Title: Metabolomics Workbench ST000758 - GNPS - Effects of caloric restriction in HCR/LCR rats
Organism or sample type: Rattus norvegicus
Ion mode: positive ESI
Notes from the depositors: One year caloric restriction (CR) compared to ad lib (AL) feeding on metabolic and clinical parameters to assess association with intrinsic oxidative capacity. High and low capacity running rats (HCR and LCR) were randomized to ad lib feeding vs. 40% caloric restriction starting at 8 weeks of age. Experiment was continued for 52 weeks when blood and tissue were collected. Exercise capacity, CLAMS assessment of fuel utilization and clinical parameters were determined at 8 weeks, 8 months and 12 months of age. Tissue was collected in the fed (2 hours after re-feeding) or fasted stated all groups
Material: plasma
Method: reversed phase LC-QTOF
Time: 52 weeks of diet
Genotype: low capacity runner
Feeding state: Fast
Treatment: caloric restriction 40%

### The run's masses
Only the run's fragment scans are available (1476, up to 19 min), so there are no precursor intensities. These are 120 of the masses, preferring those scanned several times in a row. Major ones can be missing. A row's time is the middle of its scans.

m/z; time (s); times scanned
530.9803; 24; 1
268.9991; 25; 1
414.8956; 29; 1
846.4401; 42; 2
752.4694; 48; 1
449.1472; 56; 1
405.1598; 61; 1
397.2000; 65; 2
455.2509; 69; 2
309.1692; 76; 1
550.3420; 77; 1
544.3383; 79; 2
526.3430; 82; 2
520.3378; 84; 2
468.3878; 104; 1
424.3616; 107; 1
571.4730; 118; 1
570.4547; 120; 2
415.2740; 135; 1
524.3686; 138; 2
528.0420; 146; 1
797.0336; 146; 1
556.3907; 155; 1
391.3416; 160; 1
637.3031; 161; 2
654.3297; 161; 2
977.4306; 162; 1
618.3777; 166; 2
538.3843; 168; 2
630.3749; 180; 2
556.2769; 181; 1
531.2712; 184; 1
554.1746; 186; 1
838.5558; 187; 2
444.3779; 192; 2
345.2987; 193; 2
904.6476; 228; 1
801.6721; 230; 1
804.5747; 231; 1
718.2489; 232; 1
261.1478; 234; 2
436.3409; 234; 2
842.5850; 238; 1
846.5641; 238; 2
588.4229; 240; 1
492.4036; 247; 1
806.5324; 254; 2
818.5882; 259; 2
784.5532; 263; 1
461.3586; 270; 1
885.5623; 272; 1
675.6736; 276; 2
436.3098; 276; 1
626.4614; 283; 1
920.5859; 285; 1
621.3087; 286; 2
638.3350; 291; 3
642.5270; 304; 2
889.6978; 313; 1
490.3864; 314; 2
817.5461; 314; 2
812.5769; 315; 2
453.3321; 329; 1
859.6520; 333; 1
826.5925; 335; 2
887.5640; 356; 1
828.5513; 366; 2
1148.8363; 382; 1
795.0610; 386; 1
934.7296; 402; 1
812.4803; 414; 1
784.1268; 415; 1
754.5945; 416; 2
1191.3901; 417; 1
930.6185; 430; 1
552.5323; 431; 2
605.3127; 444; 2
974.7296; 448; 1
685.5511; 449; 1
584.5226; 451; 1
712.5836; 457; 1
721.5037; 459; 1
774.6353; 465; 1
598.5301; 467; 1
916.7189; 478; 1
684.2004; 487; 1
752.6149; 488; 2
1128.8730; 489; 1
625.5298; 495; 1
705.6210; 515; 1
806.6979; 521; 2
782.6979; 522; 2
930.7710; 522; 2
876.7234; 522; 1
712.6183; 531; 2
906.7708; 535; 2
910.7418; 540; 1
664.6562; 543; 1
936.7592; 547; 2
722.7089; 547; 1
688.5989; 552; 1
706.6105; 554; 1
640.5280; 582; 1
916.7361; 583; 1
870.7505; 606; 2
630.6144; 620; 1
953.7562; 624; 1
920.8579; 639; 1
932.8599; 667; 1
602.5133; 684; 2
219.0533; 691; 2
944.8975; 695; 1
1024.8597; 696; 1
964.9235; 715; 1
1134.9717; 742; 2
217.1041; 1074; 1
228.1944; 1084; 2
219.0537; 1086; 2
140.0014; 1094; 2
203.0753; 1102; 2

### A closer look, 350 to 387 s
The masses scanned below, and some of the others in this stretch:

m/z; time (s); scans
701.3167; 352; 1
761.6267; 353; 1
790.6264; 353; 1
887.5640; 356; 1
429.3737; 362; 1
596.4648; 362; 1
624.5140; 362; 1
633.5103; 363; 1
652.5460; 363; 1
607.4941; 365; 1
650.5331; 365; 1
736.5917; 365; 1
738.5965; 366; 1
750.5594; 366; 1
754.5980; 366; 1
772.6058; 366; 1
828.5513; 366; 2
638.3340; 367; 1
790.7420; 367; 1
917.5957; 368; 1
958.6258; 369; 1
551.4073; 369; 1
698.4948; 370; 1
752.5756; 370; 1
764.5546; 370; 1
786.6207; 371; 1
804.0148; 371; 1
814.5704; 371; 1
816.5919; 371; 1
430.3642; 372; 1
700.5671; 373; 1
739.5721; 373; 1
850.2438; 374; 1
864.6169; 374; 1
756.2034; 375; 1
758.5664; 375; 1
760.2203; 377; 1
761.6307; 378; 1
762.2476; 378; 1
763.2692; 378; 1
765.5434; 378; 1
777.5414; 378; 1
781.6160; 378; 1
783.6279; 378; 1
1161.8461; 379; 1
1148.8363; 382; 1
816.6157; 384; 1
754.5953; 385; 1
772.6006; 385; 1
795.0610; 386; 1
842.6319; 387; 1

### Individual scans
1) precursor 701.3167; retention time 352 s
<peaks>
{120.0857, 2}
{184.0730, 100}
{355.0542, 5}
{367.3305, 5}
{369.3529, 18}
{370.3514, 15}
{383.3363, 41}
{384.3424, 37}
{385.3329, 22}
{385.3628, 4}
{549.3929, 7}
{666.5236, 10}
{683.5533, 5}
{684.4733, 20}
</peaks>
Tentative formulas, best first: C39H49N4O4S2+ 0.16.

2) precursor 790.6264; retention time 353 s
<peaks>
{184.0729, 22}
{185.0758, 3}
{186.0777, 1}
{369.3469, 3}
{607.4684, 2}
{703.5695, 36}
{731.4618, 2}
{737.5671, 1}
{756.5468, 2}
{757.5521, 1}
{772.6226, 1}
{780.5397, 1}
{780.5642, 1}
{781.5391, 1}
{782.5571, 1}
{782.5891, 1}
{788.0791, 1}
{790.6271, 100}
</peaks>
Lipid: PC 36:0 (C44H88NO8P, [M+H]+). Only the total of carbons and double bonds is known.
Peak assignments:
790.6271 precursor
607.4684 C33H68O7P+
184.0729 C5H15NO4P+

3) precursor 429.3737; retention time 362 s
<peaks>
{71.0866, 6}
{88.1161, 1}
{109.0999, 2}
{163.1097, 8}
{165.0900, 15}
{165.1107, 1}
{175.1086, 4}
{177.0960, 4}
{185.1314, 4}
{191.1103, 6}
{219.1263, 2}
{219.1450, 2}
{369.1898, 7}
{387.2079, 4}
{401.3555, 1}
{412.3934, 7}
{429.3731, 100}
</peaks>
Composition C29H49O2+; not identified further. A better scan would help confirm this.

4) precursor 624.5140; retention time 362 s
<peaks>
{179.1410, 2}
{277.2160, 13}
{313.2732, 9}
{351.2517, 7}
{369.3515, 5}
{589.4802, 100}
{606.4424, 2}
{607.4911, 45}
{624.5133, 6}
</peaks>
Likely formula C37H66O6 ([M+NH4]+, ion C37H70NO6+).
Peak assignments:
624.5133 precursor
607.4911 C37H67O6+
589.4802 C37H65O5+
351.2517 C21H35O4+
313.2732 C19H37O3+
277.2160 C18H29O2+

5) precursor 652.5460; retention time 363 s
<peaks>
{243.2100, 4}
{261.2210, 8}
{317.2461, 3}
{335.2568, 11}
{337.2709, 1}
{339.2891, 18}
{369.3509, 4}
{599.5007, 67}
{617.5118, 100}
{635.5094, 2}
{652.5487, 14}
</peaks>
Tentative composition C39H74NO6+.
Peak assignments:
652.5487 precursor
617.5118 C39H69O5+
599.5007 C39H67O4+
339.2891 C21H39O3+
335.2568 C21H35O3+
261.2210 C18H29O+

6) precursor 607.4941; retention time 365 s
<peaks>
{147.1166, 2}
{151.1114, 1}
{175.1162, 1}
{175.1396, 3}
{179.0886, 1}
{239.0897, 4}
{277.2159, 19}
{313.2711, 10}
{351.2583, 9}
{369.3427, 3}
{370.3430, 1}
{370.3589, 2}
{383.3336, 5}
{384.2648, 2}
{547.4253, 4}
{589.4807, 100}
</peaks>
Likely formula C37H66O6 ([M+H]+, ion C37H67O6+). Likely class: Glycerolipids.
Peak assignments:
589.4807 C37H65O5+
277.2159 C18H29O2+
239.0897 C12H15O5+

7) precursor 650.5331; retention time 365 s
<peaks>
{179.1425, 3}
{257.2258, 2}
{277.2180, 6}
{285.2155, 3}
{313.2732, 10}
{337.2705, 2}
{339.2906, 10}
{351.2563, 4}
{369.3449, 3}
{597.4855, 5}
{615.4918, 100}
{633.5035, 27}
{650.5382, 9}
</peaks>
Tentative formulas, best first: C34H72N3O8+ 0.30.

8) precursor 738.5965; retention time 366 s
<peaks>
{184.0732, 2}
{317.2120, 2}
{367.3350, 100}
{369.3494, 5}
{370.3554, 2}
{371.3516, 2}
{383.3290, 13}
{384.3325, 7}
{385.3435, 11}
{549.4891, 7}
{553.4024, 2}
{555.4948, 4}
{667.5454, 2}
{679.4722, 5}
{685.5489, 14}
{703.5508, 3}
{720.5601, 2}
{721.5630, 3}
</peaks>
Tentative composition C47H80NO5+.
Peak assignments:
549.4891 C35H65O4+
385.3435 C27H45O+
383.3290 C27H43O+
369.3494 C27H45+
367.3350 C27H43+
Ranked candidates for C47H76O5 [M+NH4]+:
CCCCCC(O)C=CC1C(=O)CC(O)C1CC=CCCCC(=O)OC1CCC2(C)C(=CCC3C2CCC2(C)C(C(C)CCCC(C)C)CCC32)C1 (0.22)
none of these (0.78)

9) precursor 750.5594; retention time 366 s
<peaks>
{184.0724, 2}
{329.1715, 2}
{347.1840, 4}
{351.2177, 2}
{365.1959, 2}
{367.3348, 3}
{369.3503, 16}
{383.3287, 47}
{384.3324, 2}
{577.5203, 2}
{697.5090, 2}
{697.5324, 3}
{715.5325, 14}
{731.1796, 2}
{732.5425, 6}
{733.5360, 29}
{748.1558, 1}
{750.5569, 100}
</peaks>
Tentative formulas, best first: C40H81NO9P+ 0.77. If right, neutral C40H80NO9P, [M+H]+. If C40H81NO9P+: assigned product ions: 733.5360 C40H78O9P+, 715.5325 C40H76O8P+, 697.5324 C37H78O9P+, 383.3287 C27H43O+, 369.3503 C27H45+, 367.3348 C27H43+, 365.1959 C20H29O6+, 329.1715 C13H30O7P+. Precursor loses NH3 to 733.5360.

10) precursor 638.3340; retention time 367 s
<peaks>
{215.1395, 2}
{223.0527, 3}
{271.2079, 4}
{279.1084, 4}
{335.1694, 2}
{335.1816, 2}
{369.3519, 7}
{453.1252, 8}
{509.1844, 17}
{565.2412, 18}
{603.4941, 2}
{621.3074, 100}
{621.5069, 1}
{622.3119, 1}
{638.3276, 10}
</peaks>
Tentative composition C33H54NO7P2+.
Peak assignments:
621.3074 C33H51O7P2+
509.1844 C25H35O7P2+
453.1252 C21H27O7P2+
369.3519 C27H45+
Ranked candidates for C33H50O7P2 [M+NH4]+:
CC(C)(C)c1ccc(OP2OCC3(CO2)COP(=O)(Oc2ccc(C(C)(C)C)cc2C(C)(C)C)OC3)c(C(C)(C)C)c1 (0.22)
none of these (0.78)

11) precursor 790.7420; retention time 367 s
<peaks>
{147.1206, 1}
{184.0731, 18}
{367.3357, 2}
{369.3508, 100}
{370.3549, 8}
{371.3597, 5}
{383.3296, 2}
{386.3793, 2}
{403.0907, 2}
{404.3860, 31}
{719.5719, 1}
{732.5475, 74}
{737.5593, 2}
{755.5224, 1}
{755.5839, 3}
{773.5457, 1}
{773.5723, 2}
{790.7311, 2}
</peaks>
Tentative composition C54H96NO2+.
Peak assignments:
404.3860 C27H50NO+
369.3508 C27H45+

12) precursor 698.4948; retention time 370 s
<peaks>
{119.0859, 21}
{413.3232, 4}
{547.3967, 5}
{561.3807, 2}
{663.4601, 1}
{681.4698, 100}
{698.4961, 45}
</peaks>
Tentative composition C42H68NO7+.
Peak assignments:
698.4961 precursor
681.4698 C42H65O7+
547.3967 C33H55O6+
119.0859 C9H11+
Ranked candidates for C42H64O7 [M+NH4]+:
CCCCCCCCCCCCCCCCCC(=O)OCC(O)C1OC(c2ccc(C)c(C)c2)OC2COC(c3ccc(C)c(C)c3)OC21 (0.14)
none of these (0.86)

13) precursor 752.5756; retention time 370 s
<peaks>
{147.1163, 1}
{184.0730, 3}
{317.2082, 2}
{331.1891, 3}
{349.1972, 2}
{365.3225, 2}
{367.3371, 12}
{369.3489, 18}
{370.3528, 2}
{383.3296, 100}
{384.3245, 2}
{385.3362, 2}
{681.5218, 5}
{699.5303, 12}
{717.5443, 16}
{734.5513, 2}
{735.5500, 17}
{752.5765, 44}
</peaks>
Tentative formulas, best first: C42H78N3O8+ 0.42; C47H78NO6+ 0.17. Precursor loses NH3 to 735.5500, H2O + NH3 to 717.5443.

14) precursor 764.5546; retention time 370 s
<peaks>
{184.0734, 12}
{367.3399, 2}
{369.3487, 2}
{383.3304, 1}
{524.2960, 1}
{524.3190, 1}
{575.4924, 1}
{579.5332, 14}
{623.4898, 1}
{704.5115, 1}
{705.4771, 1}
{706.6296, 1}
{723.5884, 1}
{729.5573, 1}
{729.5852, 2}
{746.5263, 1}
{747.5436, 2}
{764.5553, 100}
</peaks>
[M+H]+ of PC O-36:6, C44H78NO7P (rule-based lipid annotation).
Peak assignments:
764.5553 precursor
579.5332 C37H71O4+
383.3304 C27H43O+
369.3487 C27H45+
184.0734 C5H15NO4P+

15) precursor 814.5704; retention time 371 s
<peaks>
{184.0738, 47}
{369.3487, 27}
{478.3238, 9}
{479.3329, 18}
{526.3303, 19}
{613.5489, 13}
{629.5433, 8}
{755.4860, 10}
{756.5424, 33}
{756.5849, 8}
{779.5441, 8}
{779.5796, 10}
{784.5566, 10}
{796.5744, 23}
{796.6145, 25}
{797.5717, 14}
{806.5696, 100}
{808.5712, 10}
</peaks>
Composition C46H82NNaO7P+; not identified further. This ion alone may not settle the call.

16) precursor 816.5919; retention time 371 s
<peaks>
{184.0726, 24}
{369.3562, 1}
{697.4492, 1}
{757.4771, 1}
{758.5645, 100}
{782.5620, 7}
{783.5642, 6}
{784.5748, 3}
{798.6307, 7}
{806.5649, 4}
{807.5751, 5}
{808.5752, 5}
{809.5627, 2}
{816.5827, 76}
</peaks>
Likely formula C48H82NO7P ([M+H]+, ion C48H83NO7P+). Likely class: Glycerophospholipids.
Peak assignments:
816.5827 precursor
758.5645 C46H79O6P+•
184.0726 C5H15NO4P+

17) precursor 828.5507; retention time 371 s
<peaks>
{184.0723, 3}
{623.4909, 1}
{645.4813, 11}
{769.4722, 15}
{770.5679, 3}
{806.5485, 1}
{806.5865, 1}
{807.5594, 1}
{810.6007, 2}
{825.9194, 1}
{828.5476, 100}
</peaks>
Likely formula C46H80NO8P ([M+Na]+, ion C46H80NNaO8P+).
Peak assignments:
828.5476 precursor
769.4722 C43H71NaO8P+

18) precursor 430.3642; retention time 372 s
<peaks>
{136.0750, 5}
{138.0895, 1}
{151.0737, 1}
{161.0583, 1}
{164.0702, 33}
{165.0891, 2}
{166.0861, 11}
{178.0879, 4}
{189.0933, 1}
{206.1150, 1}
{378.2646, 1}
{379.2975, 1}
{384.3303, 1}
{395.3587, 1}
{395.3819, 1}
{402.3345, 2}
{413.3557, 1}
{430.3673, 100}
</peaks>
Tentative formulas, best first: C28H48NO2+ 0.67. If right, neutral C28H47NO2, [M+H]+. If C28H48NO2+: fragments: 402.3345 C26H44NO2+, 166.0861 C9H12NO2+, 164.0702 C9H10NO2+, 136.0750 C8H10NO+.

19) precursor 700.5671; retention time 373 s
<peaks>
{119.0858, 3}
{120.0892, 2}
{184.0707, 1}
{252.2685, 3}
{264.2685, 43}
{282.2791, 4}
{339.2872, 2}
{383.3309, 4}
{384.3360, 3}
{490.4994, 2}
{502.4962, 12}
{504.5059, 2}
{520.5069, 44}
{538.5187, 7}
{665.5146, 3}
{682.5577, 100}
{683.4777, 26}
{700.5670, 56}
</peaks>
Lipid: HexCer 18:1;O2/16:0 (C40H77NO8, [M+H]+). Double-bond positions are not determined.
Peak assignments:
700.5670 precursor
682.5577 C40H76NO7+
538.5187 C34H68NO3+
520.5069 C34H66NO2+
502.4962 C34H64NO+
264.2685 C18H34N+

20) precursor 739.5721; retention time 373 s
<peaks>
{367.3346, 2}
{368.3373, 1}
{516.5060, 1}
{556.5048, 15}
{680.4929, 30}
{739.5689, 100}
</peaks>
Tentative composition C40H81N2NaO6P+.

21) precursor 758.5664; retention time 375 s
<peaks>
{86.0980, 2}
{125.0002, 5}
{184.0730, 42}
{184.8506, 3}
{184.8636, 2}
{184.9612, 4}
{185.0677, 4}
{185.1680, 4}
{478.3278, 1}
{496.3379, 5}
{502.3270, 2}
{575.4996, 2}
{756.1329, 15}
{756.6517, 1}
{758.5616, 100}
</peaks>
Lipid: PC 34:2 (C42H80NO8P, [M+H]+). Sum composition; the individual chains are not resolved.
Peak assignments:
758.5616 precursor
502.3270 C26H49NO6P+
496.3379 C24H51NO7P+
185.0677 C8H11NO4+•
184.0730 C5H15NO4P+
125.0002 C2H6O4P+

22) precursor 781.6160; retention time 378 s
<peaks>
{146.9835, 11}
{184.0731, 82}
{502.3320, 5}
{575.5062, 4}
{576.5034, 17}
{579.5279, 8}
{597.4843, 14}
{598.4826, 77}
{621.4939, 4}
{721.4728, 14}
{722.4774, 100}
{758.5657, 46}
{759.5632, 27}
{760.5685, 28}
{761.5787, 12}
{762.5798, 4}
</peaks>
Tentative composition C45H86N2O6P+.

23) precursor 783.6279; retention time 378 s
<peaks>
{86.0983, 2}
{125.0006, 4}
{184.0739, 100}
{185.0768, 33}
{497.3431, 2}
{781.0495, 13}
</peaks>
A weak lead: SM 40:3;O2, C45H87N2O6P, [M+H]+. A better scan would help confirm this.
Peak assignments:
184.0739 C5H15NO4P+
125.0006 C2H6O4P+

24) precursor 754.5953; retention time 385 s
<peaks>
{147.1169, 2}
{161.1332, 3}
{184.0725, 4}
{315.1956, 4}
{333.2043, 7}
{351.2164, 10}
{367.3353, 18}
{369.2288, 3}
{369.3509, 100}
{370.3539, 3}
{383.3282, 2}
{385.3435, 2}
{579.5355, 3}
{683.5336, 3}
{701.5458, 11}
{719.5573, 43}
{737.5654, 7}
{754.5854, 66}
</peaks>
Tentative formulas, best first: C40H84NO11+ 0.24. Precursor loses H2O + NH3 to 719.5573.

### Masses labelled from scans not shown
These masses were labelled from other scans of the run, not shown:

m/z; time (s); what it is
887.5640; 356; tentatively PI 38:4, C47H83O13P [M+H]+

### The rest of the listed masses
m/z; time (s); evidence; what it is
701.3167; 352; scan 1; unassigned
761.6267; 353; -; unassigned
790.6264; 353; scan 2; PC 36:0, C44H88NO8P [M+H]+
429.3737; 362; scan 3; probably C29H49O2+
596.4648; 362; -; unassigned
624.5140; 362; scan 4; probably C37H66O6 [M+NH4]+
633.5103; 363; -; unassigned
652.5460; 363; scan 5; tentatively C39H74NO6+
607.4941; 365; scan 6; probably C37H66O6 [M+H]+
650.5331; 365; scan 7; unassigned
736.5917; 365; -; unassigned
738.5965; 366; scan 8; tentatively C47H80NO5+
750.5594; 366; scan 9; unassigned
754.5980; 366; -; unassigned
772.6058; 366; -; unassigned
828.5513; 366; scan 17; probably C46H80NO8P [M+Na]+
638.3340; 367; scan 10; tentatively C33H54NO7P2+
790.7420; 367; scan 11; tentatively C54H96NO2+
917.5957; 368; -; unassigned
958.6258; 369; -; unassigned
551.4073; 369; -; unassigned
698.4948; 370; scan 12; tentatively C42H68NO7+
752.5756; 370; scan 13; unassigned
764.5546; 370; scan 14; PC O-36:6, C44H78NO7P [M+H]+
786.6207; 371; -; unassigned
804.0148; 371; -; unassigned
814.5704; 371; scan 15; probably C46H82NNaO7P+
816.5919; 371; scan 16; probably C48H82NO7P [M+H]+
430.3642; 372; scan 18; unassigned
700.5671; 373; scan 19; HexCer 18:1;O2/16:0, C40H77NO8 [M+H]+
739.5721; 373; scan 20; tentatively C40H81N2NaO6P+
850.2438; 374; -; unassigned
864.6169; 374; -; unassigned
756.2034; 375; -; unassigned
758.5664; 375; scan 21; PC 34:2, C42H80NO8P [M+H]+
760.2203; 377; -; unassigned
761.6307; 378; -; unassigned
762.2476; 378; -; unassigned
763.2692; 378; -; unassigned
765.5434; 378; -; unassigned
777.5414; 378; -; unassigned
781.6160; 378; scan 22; tentatively C45H86N2O6P+
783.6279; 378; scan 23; tentatively SM 40:3;O2, C45H87N2O6P [M+H]+
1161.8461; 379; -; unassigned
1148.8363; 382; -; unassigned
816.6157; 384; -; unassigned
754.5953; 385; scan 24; unassigned
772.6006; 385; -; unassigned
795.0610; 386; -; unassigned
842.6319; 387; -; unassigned